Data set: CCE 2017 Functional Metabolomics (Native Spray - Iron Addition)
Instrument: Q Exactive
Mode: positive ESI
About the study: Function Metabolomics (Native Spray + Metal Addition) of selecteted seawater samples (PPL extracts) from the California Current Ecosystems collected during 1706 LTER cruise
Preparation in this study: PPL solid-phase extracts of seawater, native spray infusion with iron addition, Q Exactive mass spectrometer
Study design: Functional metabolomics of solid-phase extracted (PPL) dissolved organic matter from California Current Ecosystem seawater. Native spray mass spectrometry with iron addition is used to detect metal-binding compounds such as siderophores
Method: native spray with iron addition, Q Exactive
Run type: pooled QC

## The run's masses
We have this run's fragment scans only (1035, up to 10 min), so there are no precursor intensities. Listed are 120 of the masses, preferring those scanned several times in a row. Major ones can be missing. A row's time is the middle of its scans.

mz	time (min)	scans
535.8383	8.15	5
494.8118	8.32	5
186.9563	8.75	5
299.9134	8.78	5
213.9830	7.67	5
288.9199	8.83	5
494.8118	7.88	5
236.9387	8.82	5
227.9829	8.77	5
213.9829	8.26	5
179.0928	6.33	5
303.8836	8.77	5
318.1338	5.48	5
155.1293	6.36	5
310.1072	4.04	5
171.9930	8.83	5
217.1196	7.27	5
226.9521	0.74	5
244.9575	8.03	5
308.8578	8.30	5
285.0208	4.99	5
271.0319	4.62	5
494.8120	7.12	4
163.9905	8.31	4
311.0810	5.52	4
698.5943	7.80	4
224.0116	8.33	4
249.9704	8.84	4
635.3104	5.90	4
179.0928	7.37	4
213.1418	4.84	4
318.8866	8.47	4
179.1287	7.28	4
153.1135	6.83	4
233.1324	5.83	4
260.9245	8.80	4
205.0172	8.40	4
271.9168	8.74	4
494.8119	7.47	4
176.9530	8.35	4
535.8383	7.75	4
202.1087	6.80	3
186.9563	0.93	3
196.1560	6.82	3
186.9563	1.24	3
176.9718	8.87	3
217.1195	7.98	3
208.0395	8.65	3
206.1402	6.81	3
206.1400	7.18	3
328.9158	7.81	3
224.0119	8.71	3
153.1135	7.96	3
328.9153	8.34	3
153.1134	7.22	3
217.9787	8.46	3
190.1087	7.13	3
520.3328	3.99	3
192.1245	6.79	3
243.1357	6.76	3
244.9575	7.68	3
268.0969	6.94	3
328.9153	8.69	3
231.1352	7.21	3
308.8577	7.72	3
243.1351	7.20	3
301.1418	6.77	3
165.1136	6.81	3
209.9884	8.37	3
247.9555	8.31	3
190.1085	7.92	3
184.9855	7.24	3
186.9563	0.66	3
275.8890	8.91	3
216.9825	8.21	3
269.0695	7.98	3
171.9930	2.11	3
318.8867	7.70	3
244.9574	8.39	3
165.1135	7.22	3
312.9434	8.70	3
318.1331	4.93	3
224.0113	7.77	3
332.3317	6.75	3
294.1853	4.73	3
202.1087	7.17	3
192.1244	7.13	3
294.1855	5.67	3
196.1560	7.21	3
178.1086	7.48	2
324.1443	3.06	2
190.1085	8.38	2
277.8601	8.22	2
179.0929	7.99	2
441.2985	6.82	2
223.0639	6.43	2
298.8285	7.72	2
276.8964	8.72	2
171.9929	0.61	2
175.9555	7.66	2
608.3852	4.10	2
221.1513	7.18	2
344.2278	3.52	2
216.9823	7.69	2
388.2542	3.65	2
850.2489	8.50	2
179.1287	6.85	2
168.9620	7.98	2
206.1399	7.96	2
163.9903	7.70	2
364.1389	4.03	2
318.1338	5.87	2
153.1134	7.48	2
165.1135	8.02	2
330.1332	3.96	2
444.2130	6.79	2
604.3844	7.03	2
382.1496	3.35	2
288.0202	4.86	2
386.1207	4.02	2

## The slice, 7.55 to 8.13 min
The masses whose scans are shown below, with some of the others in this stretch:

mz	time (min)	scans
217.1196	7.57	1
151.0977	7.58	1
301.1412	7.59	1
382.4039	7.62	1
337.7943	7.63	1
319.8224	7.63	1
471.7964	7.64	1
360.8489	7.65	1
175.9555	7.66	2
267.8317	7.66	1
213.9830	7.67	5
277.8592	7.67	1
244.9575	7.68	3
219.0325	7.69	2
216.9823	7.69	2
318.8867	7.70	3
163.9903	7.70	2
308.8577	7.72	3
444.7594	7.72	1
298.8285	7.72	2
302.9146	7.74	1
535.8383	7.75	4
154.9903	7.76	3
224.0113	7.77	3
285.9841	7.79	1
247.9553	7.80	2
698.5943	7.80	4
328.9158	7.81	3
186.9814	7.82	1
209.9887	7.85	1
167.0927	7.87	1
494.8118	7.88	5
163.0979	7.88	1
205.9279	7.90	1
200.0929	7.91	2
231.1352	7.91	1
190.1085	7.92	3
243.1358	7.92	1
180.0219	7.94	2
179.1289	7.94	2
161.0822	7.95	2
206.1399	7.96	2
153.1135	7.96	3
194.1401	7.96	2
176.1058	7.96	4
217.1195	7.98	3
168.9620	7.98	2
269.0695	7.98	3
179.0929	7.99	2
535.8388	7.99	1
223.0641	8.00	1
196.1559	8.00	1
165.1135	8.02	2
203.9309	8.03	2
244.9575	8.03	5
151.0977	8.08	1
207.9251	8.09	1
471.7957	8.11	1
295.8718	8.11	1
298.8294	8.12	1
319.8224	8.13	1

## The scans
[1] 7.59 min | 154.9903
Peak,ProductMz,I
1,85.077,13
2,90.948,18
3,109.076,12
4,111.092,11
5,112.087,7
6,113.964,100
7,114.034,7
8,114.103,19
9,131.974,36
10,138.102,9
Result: Reads as inorganic or metal-containing ion. This scan alone may not settle the call. Confidence 0.78.

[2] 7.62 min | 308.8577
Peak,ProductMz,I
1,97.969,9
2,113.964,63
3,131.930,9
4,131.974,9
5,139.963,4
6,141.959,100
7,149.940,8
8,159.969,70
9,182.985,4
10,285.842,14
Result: Reads as inorganic or metal-containing ion. Confidence 0.80.

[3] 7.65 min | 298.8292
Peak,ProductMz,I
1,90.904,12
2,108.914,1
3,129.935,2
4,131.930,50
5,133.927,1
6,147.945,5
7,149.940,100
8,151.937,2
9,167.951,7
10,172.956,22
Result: Reads as inorganic or metal-containing ion. Confidence 0.80.

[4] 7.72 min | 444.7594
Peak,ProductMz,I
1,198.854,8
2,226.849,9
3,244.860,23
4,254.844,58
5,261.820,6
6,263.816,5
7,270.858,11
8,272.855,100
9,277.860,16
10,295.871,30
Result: Reads as inorganic or metal-containing ion. Confidence 0.80.

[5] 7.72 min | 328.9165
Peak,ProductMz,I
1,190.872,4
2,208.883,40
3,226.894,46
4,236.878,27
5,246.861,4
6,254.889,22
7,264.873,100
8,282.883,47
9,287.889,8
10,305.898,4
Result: Reads as inorganic or metal-containing ion. Confidence 0.80.

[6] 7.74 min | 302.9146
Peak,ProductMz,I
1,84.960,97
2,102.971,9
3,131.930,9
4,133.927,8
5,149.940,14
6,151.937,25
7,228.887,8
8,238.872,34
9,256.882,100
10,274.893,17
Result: Reads as inorganic or metal-containing ion. Confidence 0.80.

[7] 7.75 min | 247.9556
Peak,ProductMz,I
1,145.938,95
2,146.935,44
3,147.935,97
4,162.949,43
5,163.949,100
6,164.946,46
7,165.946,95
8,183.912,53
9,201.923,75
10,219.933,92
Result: Reads as inorganic or metal-containing ion. Confidence 0.80.

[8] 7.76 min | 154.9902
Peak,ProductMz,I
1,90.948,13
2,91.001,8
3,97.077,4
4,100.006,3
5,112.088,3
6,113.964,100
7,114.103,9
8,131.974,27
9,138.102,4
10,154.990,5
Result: Reads as inorganic or metal-containing ion. Confidence 0.80.

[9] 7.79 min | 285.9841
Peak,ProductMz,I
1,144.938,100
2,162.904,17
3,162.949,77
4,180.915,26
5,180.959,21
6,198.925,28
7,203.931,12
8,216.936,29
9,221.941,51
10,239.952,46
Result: Reads as inorganic or metal-containing ion. Confidence 0.80.

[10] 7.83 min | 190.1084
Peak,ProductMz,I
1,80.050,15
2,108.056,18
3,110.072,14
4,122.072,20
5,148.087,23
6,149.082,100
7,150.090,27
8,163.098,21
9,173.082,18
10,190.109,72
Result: The ion is C9H12N5+. Confidence 0.99.
Peak assignments: m/z 190.109 precursor | m/z 173.082 C9H9N4+ (NH3 lost) | m/z 163.098 C8H11N4+ (HCN lost) | m/z 150.090 C7H10N4+• | m/z 149.082 C7H9N4+ (C2H3N lost) | m/z 148.087 C8H10N3+ (CH2N2 lost) | m/z 122.072 C6H8N3+ (C3H4N2 lost) | m/z 110.072 C5H8N3+ (C4H4N2 lost) | m/z 108.056 C5H6N3+ (C4H6N2 lost) | m/z 80.050 C5H6N+ (C4H6N4 lost)

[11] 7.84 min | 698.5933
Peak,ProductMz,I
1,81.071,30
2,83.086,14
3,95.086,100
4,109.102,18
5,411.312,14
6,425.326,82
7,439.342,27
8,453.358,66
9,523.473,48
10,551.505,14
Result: Tentative composition C41H80NO7+.
Peak assignments: m/z 551.505 C35H67O4+ (C6H13NO3 lost) | m/z 523.473 C33H63O4+ (C8H17NO3 lost) | m/z 453.358 C27H49O5+ | m/z 439.342 C26H47O5+ | m/z 425.326 C25H45O5+ | m/z 109.102 C8H13+ | m/z 95.086 C7H11+ | m/z 83.086 C6H11+ | m/z 81.071 C6H9+

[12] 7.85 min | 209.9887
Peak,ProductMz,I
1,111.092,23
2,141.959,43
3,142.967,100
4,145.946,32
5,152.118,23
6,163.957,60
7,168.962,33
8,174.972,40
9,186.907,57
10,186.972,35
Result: Reads as inorganic or metal-containing ion. Confidence 0.80.

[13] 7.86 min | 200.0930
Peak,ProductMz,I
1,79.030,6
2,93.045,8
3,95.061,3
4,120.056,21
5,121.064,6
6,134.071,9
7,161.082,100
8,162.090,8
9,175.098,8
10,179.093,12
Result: Tentative composition C10H10N5+. Another ion of the same compound would help confirm this. Confidence 0.71.
Peak assignments: m/z 161.082 C8H9N4+ (C2HN lost) | m/z 134.071 C7H8N3+ (C3H2N2 lost) | m/z 120.056 C6H6N3+ (C4H4N2 lost) | m/z 93.045 C5H5N2+ (C5H5N3 lost) | m/z 79.030 C4H3N2+ (C6H7N3 lost)

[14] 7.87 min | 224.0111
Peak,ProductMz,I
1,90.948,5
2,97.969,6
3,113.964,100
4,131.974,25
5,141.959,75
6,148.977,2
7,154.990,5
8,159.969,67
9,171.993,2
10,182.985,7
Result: Reads as inorganic or metal-containing ion. Confidence 0.80.

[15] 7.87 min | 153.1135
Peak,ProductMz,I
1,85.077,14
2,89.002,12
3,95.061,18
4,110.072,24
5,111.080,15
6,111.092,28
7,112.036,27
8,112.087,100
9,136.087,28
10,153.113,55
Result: The ion is C7H13N4+. Confidence 1.00.
Peak assignments: m/z 153.113 precursor | m/z 136.087 C7H10N3+ (NH3 lost) | m/z 112.087 C5H10N3+ (C2H3N lost) | m/z 111.092 C6H11N2+ (CH2N2 lost) | m/z 110.072 C5H8N3+ (C2H5N lost) | m/z 95.061 C5H7N2+ (C2H6N2 lost) | m/z 85.077 C4H9N2+ (C3H4N2 lost)

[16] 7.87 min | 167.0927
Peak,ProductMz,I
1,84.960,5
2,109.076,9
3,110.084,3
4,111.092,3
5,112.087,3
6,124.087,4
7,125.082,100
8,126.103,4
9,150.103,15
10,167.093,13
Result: C7H11N4O+; most likely C7H10N4O as [M+H]+. No structure assigned. Confidence 0.93. Class: Organonitrogen compounds.
Candidates for C7H10N4O [M+H]+, with the chance of each: 0.06 CC(=O)Nc1nc(C)nc(C)n1 (in silico) | 0.05 CC(=O)Nc1nnc(C)c(C)n1 (in silico) | 0.04 N-[6-(methylamino)pyrimidin-4-yl]acetamide, CNc1cc(NC(C)=O)ncn1 | 0.85 none of these
Peak assignments: m/z 167.093 precursor | m/z 125.082 C5H9N4+ (C2H2O lost) | m/z 109.076 C6H9N2+ (CH2N2O lost)

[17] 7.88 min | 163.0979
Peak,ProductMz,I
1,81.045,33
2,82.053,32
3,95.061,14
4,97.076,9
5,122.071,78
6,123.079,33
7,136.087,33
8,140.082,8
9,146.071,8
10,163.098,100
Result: The ion is C8H11N4+. Confidence 1.00.
Peak assignments: m/z 163.098 precursor | m/z 146.071 C8H8N3+ (NH3 lost) | m/z 136.087 C7H10N3+ (HCN lost) | m/z 123.079 C6H9N3+• | m/z 122.071 C6H8N3+ (C2H3N lost) | m/z 97.076 C5H9N2+ (C3H2N2 lost) | m/z 95.061 C5H7N2+ (C3H4N2 lost) | m/z 81.045 C4H5N2+ (C4H6N2 lost)

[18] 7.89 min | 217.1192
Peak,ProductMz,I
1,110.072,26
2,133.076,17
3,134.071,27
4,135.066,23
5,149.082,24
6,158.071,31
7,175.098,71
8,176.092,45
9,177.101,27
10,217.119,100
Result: Tentative composition C10H13N6+. Confidence 0.74.
Peak assignments: m/z 217.119 precursor | m/z 177.101 C8H11N5+• | m/z 175.098 C9H11N4+ (CH2N2 lost) | m/z 158.071 C9H8N3+ (CH5N3 lost) | m/z 149.082 C7H9N4+ (C3H4N2 lost) | m/z 135.066 C6H7N4+ (C4H6N2 lost) | m/z 134.071 C7H8N3+ (C3H5N3 lost) | m/z 133.076 C8H9N2+ (C2H4N4 lost) | m/z 110.072 C5H8N3+ (C5H5N3 lost)

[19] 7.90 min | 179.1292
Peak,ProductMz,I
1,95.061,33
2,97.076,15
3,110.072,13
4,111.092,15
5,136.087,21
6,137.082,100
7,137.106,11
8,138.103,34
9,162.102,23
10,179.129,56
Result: The ion is C9H15N4+. Confidence 0.99.
Peak assignments: m/z 179.129 precursor | m/z 162.102 C9H12N3+ (NH3 lost) | m/z 138.103 C7H12N3+ (C2H3N lost) | m/z 137.082 C6H9N4+ (C3H6 lost) | m/z 136.087 C7H10N3+ (C2H5N lost) | m/z 111.092 C6H11N2+ (C3H4N2 lost) | m/z 110.072 C5H8N3+ (C4H7N lost) | m/z 97.076 C5H9N2+ (C4H6N2 lost) | m/z 95.061 C5H7N2+ (C4H8N2 lost)

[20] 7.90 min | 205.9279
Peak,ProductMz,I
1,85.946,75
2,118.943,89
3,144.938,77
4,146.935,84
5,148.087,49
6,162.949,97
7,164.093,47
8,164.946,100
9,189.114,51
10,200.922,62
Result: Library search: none. No confident formula.

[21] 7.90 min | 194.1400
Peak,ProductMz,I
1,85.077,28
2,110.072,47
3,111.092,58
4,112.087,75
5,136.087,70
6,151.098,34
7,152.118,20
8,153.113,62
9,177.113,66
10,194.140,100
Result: The ion is C9H16N5+. Confidence 1.00.
Peak assignments: m/z 194.140 precursor | m/z 153.113 C7H13N4+ (C2H3N lost) | m/z 152.118 C8H14N3+ (CH2N2 lost) | m/z 151.098 C7H11N4+ (C2H5N lost) | m/z 136.087 C7H10N3+ (C2H6N2 lost) | m/z 112.087 C5H10N3+ (C4H6N2 lost) | m/z 111.092 C6H11N2+ (C3H5N3 lost) | m/z 110.072 C5H8N3+ (C4H8N2 lost) | m/z 85.077 C4H9N2+ (C5H7N3 lost)

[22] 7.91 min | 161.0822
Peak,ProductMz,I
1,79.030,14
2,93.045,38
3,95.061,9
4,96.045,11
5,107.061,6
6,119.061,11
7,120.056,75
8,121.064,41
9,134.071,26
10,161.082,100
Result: The ion is C8H9N4+. Confidence 1.00.
Peak assignments: m/z 161.082 precursor | m/z 134.071 C7H8N3+ (HCN lost) | m/z 121.064 C6H7N3+• | m/z 120.056 C6H6N3+ (C2H3N lost) | m/z 119.061 C7H7N2+ (CH2N2 lost) | m/z 107.061 C6H7N2+ (C2H2N2 lost) | m/z 95.061 C5H7N2+ (C3H2N2 lost) | m/z 93.045 C5H5N2+ (C3H4N2 lost) | m/z 79.030 C4H3N2+ (C4H6N2 lost)

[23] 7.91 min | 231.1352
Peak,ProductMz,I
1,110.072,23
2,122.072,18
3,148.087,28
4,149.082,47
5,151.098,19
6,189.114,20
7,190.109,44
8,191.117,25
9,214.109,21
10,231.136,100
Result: The ion is C11H15N6+. Another ion of the same compound would help confirm this. Confidence 0.97.
Peak assignments: m/z 231.136 precursor | m/z 214.109 C11H12N5+ (NH3 lost) | m/z 191.117 C9H13N5+• | m/z 190.109 C9H12N5+ (C2H3N lost) | m/z 189.114 C10H13N4+ (CH2N2 lost) | m/z 151.098 C7H11N4+ (C4H4N2 lost) | m/z 149.082 C7H9N4+ (C4H6N2 lost) | m/z 148.087 C8H10N3+ (C3H5N3 lost) | m/z 122.072 C6H8N3+ (C5H7N3 lost) | m/z 110.072 C5H8N3+ (C6H7N3 lost)

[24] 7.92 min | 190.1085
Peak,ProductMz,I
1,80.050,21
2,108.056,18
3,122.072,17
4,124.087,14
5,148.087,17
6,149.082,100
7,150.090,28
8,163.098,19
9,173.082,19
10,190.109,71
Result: The ion is C9H12N5+. Confidence 0.99.
Peak assignments: m/z 190.109 precursor | m/z 173.082 C9H9N4+ (NH3 lost) | m/z 163.098 C8H11N4+ (HCN lost) | m/z 150.090 C7H10N4+• | m/z 149.082 C7H9N4+ (C2H3N lost) | m/z 148.087 C8H10N3+ (CH2N2 lost) | m/z 124.087 C6H10N3+ (C3H2N2 lost) | m/z 122.072 C6H8N3+ (C3H4N2 lost) | m/z 108.056 C5H6N3+ (C4H6N2 lost) | m/z 80.050 C5H6N+ (C4H6N4 lost)

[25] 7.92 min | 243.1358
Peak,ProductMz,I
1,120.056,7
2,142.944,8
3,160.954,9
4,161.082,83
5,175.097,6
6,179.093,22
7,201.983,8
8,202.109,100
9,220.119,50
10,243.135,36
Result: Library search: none. No confident formula. Small ions: 161.082 C8H9N4+, 120.056 C6H6N3+.

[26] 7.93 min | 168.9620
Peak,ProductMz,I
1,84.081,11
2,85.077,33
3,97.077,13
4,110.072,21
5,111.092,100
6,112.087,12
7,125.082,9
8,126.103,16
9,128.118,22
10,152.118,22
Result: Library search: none. No confident formula.

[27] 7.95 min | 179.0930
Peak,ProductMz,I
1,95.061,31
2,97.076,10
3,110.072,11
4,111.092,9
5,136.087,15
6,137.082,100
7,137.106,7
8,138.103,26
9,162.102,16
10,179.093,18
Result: The ion is C8H11N4O+. Confidence 0.96.
Peak assignments: m/z 179.093 precursor | m/z 137.082 C6H9N4+ (C2H2O lost) | m/z 136.087 C7H10N3+ (HNCO lost) | m/z 111.092 C6H11N2+ (C2N2O lost) | m/z 110.072 C5H8N3+ (C3H3NO lost) | m/z 97.076 C5H9N2+ (C3H2N2O lost) | m/z 95.061 C5H7N2+ (C3H4N2O lost)

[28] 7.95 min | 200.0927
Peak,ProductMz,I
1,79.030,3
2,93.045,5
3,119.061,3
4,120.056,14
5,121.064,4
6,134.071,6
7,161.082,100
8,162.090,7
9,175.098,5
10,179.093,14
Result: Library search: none. Ranked ion formulas (unconfirmed): C10H10N5+ 0.27. Small ions: 134.071 C7H8N3+, 120.056 C6H6N3+.

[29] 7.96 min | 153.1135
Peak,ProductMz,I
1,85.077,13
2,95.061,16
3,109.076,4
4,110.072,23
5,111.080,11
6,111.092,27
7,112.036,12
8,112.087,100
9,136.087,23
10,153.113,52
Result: The ion is C7H13N4+. Confidence 1.00.
Peak assignments: m/z 153.113 precursor | m/z 136.087 C7H10N3+ (NH3 lost) | m/z 112.087 C5H10N3+ (C2H3N lost) | m/z 111.092 C6H11N2+ (CH2N2 lost) | m/z 110.072 C5H8N3+ (C2H5N lost) | m/z 109.076 C6H9N2+ (CH4N2 lost) | m/z 95.061 C5H7N2+ (C2H6N2 lost) | m/z 85.077 C4H9N2+ (C3H4N2 lost)

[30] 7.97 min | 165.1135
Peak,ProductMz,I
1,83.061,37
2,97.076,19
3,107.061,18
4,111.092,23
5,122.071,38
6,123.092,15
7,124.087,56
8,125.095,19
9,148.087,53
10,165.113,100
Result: The ion is C8H13N4+. Confidence 1.00.
Peak assignments: m/z 165.113 precursor | m/z 148.087 C8H10N3+ (NH3 lost) | m/z 124.087 C6H10N3+ (C2H3N lost) | m/z 123.092 C7H11N2+ (CH2N2 lost) | m/z 122.071 C6H8N3+ (C2H5N lost) | m/z 111.092 C6H11N2+ (C2H2N2 lost) | m/z 107.061 C6H7N2+ (C2H6N2 lost) | m/z 97.076 C5H9N2+ (C3H4N2 lost) | m/z 83.061 C4H7N2+ (C4H6N2 lost)

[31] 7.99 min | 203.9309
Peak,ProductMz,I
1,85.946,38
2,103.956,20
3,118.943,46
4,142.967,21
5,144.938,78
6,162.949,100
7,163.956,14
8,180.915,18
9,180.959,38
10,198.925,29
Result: Reads as inorganic or metal-containing ion. Confidence 0.80.

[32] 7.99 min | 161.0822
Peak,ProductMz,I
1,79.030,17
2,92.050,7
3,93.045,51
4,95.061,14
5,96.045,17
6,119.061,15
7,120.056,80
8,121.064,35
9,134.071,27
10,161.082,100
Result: The ion is C8H9N4+. Confidence 1.00.
Peak assignments: m/z 161.082 precursor | m/z 134.071 C7H8N3+ (HCN lost) | m/z 121.064 C6H7N3+• | m/z 120.056 C6H6N3+ (C2H3N lost) | m/z 119.061 C7H7N2+ (CH2N2 lost) | m/z 95.061 C5H7N2+ (C3H2N2 lost) | m/z 93.045 C5H5N2+ (C3H4N2 lost) | m/z 92.050 C6H6N+ (C2H3N3 lost) | m/z 79.030 C4H3N2+ (C4H6N2 lost)

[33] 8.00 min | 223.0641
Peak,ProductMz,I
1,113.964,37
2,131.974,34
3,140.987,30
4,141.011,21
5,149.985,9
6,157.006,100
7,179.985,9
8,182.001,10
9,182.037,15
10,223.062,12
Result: Probably not a sample metabolite as such: iron adduct ion, FeC8H18NONa+. Confidence 0.91.

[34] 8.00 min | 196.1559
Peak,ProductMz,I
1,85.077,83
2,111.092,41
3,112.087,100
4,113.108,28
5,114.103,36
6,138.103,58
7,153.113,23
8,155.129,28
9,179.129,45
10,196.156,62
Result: The ion is C9H18N5+. Confidence 0.98.
Peak assignments: m/z 196.156 precursor | m/z 179.129 C9H15N4+ (NH3 lost) | m/z 155.129 C7H15N4+ (C2H3N lost) | m/z 153.113 C7H13N4+ (C2H5N lost) | m/z 138.103 C7H12N3+ (C2H6N2 lost) | m/z 114.103 C5H12N3+ (C4H6N2 lost) | m/z 113.108 C6H13N2+ (C3H5N3 lost) | m/z 112.087 C5H10N3+ (C4H8N2 lost) | m/z 111.092 C6H11N2+ (C3H7N3 lost) | m/z 85.077 C4H9N2+ (C5H9N3 lost)

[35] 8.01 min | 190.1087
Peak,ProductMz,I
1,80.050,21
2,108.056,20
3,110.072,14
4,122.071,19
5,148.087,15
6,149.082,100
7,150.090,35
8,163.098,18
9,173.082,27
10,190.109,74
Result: The ion is C9H12N5+. Confidence 0.99.
Peak assignments: m/z 190.109 precursor | m/z 173.082 C9H9N4+ (NH3 lost) | m/z 163.098 C8H11N4+ (HCN lost) | m/z 150.090 C7H10N4+• | m/z 149.082 C7H9N4+ (C2H3N lost) | m/z 148.087 C8H10N3+ (CH2N2 lost) | m/z 122.071 C6H8N3+ (C3H4N2 lost) | m/z 110.072 C5H8N3+ (C4H4N2 lost) | m/z 108.056 C5H6N3+ (C4H6N2 lost) | m/z 80.050 C5H6N+ (C4H6N4 lost)

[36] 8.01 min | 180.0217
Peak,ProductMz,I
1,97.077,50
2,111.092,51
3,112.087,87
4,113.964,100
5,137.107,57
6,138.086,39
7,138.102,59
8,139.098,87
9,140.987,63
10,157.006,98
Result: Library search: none. No confident formula.

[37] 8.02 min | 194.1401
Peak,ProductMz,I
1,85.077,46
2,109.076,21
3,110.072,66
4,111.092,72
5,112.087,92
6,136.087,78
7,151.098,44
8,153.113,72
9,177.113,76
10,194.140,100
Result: The ion is C9H16N5+. Confidence 1.00.
Peak assignments: m/z 194.140 precursor | m/z 153.113 C7H13N4+ (C2H3N lost) | m/z 151.098 C7H11N4+ (C2H5N lost) | m/z 136.087 C7H10N3+ (C2H6N2 lost) | m/z 112.087 C5H10N3+ (C4H6N2 lost) | m/z 111.092 C6H11N2+ (C3H5N3 lost) | m/z 110.072 C5H8N3+ (C4H8N2 lost) | m/z 109.076 C6H9N2+ (C3H7N3 lost) | m/z 85.077 C4H9N2+ (C5H7N3 lost)

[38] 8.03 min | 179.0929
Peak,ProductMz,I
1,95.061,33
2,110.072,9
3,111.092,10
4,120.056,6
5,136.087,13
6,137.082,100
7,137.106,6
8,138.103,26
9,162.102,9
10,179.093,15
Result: The ion is C8H11N4O+. Confidence 0.96.
Peak assignments: m/z 179.093 precursor | m/z 137.082 C6H9N4+ (C2H2O lost) | m/z 136.087 C7H10N3+ (HNCO lost) | m/z 120.056 C6H6N3+ (C2H5NO lost) | m/z 111.092 C6H11N2+ (C2N2O lost) | m/z 110.072 C5H8N3+ (C3H3NO lost) | m/z 95.061 C5H7N2+ (C3H4N2O lost)

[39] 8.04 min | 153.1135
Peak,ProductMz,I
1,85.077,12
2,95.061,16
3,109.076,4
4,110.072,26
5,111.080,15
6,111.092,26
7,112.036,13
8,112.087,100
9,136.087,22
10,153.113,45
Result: The ion is C7H13N4+. Confidence 1.00.
Peak assignments: m/z 153.113 precursor | m/z 136.087 C7H10N3+ (NH3 lost) | m/z 112.087 C5H10N3+ (C2H3N lost) | m/z 111.092 C6H11N2+ (CH2N2 lost) | m/z 110.072 C5H8N3+ (C2H5N lost) | m/z 95.061 C5H7N2+ (C2H6N2 lost) | m/z 85.077 C4H9N2+ (C3H4N2 lost)

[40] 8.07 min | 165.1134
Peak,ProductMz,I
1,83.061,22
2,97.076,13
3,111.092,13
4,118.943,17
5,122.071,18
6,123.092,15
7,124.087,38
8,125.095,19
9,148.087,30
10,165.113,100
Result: Tentative composition C8H13N4+. Confidence 0.84.
Peak assignments: m/z 165.113 precursor | m/z 148.087 C8H10N3+ (NH3 lost) | m/z 124.087 C6H10N3+ (C2H3N lost) | m/z 123.092 C7H11N2+ (CH2N2 lost) | m/z 122.071 C6H8N3+ (C2H5N lost) | m/z 111.092 C6H11N2+ (C2H2N2 lost) | m/z 97.076 C5H9N2+ (C3H4N2 lost) | m/z 83.061 C4H7N2+ (C4H6N2 lost)

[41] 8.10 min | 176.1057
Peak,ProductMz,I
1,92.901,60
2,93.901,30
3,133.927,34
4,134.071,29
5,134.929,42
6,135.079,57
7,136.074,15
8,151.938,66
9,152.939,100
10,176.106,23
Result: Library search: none. No confident formula. Small ions: 134.071 C7H8N3+.

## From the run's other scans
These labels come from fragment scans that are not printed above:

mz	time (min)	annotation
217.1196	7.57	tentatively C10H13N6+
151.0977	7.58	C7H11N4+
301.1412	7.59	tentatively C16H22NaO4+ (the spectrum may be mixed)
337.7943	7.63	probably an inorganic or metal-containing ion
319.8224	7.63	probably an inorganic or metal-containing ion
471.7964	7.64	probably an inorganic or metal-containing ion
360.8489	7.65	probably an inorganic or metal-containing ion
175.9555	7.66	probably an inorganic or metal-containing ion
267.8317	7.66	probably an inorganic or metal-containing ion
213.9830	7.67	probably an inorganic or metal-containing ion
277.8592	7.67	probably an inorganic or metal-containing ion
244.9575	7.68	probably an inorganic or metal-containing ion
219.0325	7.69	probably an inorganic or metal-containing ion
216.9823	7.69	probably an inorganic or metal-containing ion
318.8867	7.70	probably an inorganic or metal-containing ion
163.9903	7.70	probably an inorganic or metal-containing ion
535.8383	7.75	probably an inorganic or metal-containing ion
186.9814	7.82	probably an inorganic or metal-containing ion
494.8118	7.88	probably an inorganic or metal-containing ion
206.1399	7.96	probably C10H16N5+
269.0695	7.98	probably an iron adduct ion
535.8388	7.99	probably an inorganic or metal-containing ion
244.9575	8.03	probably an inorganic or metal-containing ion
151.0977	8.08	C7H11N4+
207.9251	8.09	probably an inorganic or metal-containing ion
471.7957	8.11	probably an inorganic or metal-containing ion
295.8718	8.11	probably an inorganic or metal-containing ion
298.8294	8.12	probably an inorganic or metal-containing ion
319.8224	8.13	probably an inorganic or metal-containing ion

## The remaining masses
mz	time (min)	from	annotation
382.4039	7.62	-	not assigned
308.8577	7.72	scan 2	probably an inorganic or metal-containing ion
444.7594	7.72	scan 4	probably an inorganic or metal-containing ion
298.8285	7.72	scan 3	probably an inorganic or metal-containing ion
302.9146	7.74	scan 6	probably an inorganic or metal-containing ion
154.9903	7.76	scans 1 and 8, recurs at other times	probably an inorganic or metal-containing ion (perhaps background, or a peak's tail)
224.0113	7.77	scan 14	probably an inorganic or metal-containing ion
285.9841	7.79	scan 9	probably an inorganic or metal-containing ion
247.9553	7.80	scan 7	probably an inorganic or metal-containing ion
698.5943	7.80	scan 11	tentatively C41H80NO7+
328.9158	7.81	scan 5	probably an inorganic or metal-containing ion
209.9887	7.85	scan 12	probably an inorganic or metal-containing ion
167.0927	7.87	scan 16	probably C7H10N4O [M+H]+
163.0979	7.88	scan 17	C8H11N4+
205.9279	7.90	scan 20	not assigned
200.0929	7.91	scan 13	tentatively C10H10N5+
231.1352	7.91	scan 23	probably C11H15N6+
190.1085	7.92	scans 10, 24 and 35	C9H12N5+
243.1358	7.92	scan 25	not assigned
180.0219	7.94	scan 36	not assigned
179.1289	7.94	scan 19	C9H15N4+
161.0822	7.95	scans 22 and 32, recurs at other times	C8H9N4+ (perhaps background, or a peak's tail)
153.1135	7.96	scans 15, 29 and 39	C7H13N4+
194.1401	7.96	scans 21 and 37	C9H16N5+
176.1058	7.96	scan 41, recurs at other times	not assigned (perhaps background, or a peak's tail)
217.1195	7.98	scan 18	tentatively C10H13N6+
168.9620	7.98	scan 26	not assigned
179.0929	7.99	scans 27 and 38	C8H11N4O+
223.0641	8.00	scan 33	probably an iron adduct ion
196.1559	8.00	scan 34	C9H18N5+
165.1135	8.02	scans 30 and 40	C8H13N4+
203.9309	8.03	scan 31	probably an inorganic or metal-containing ion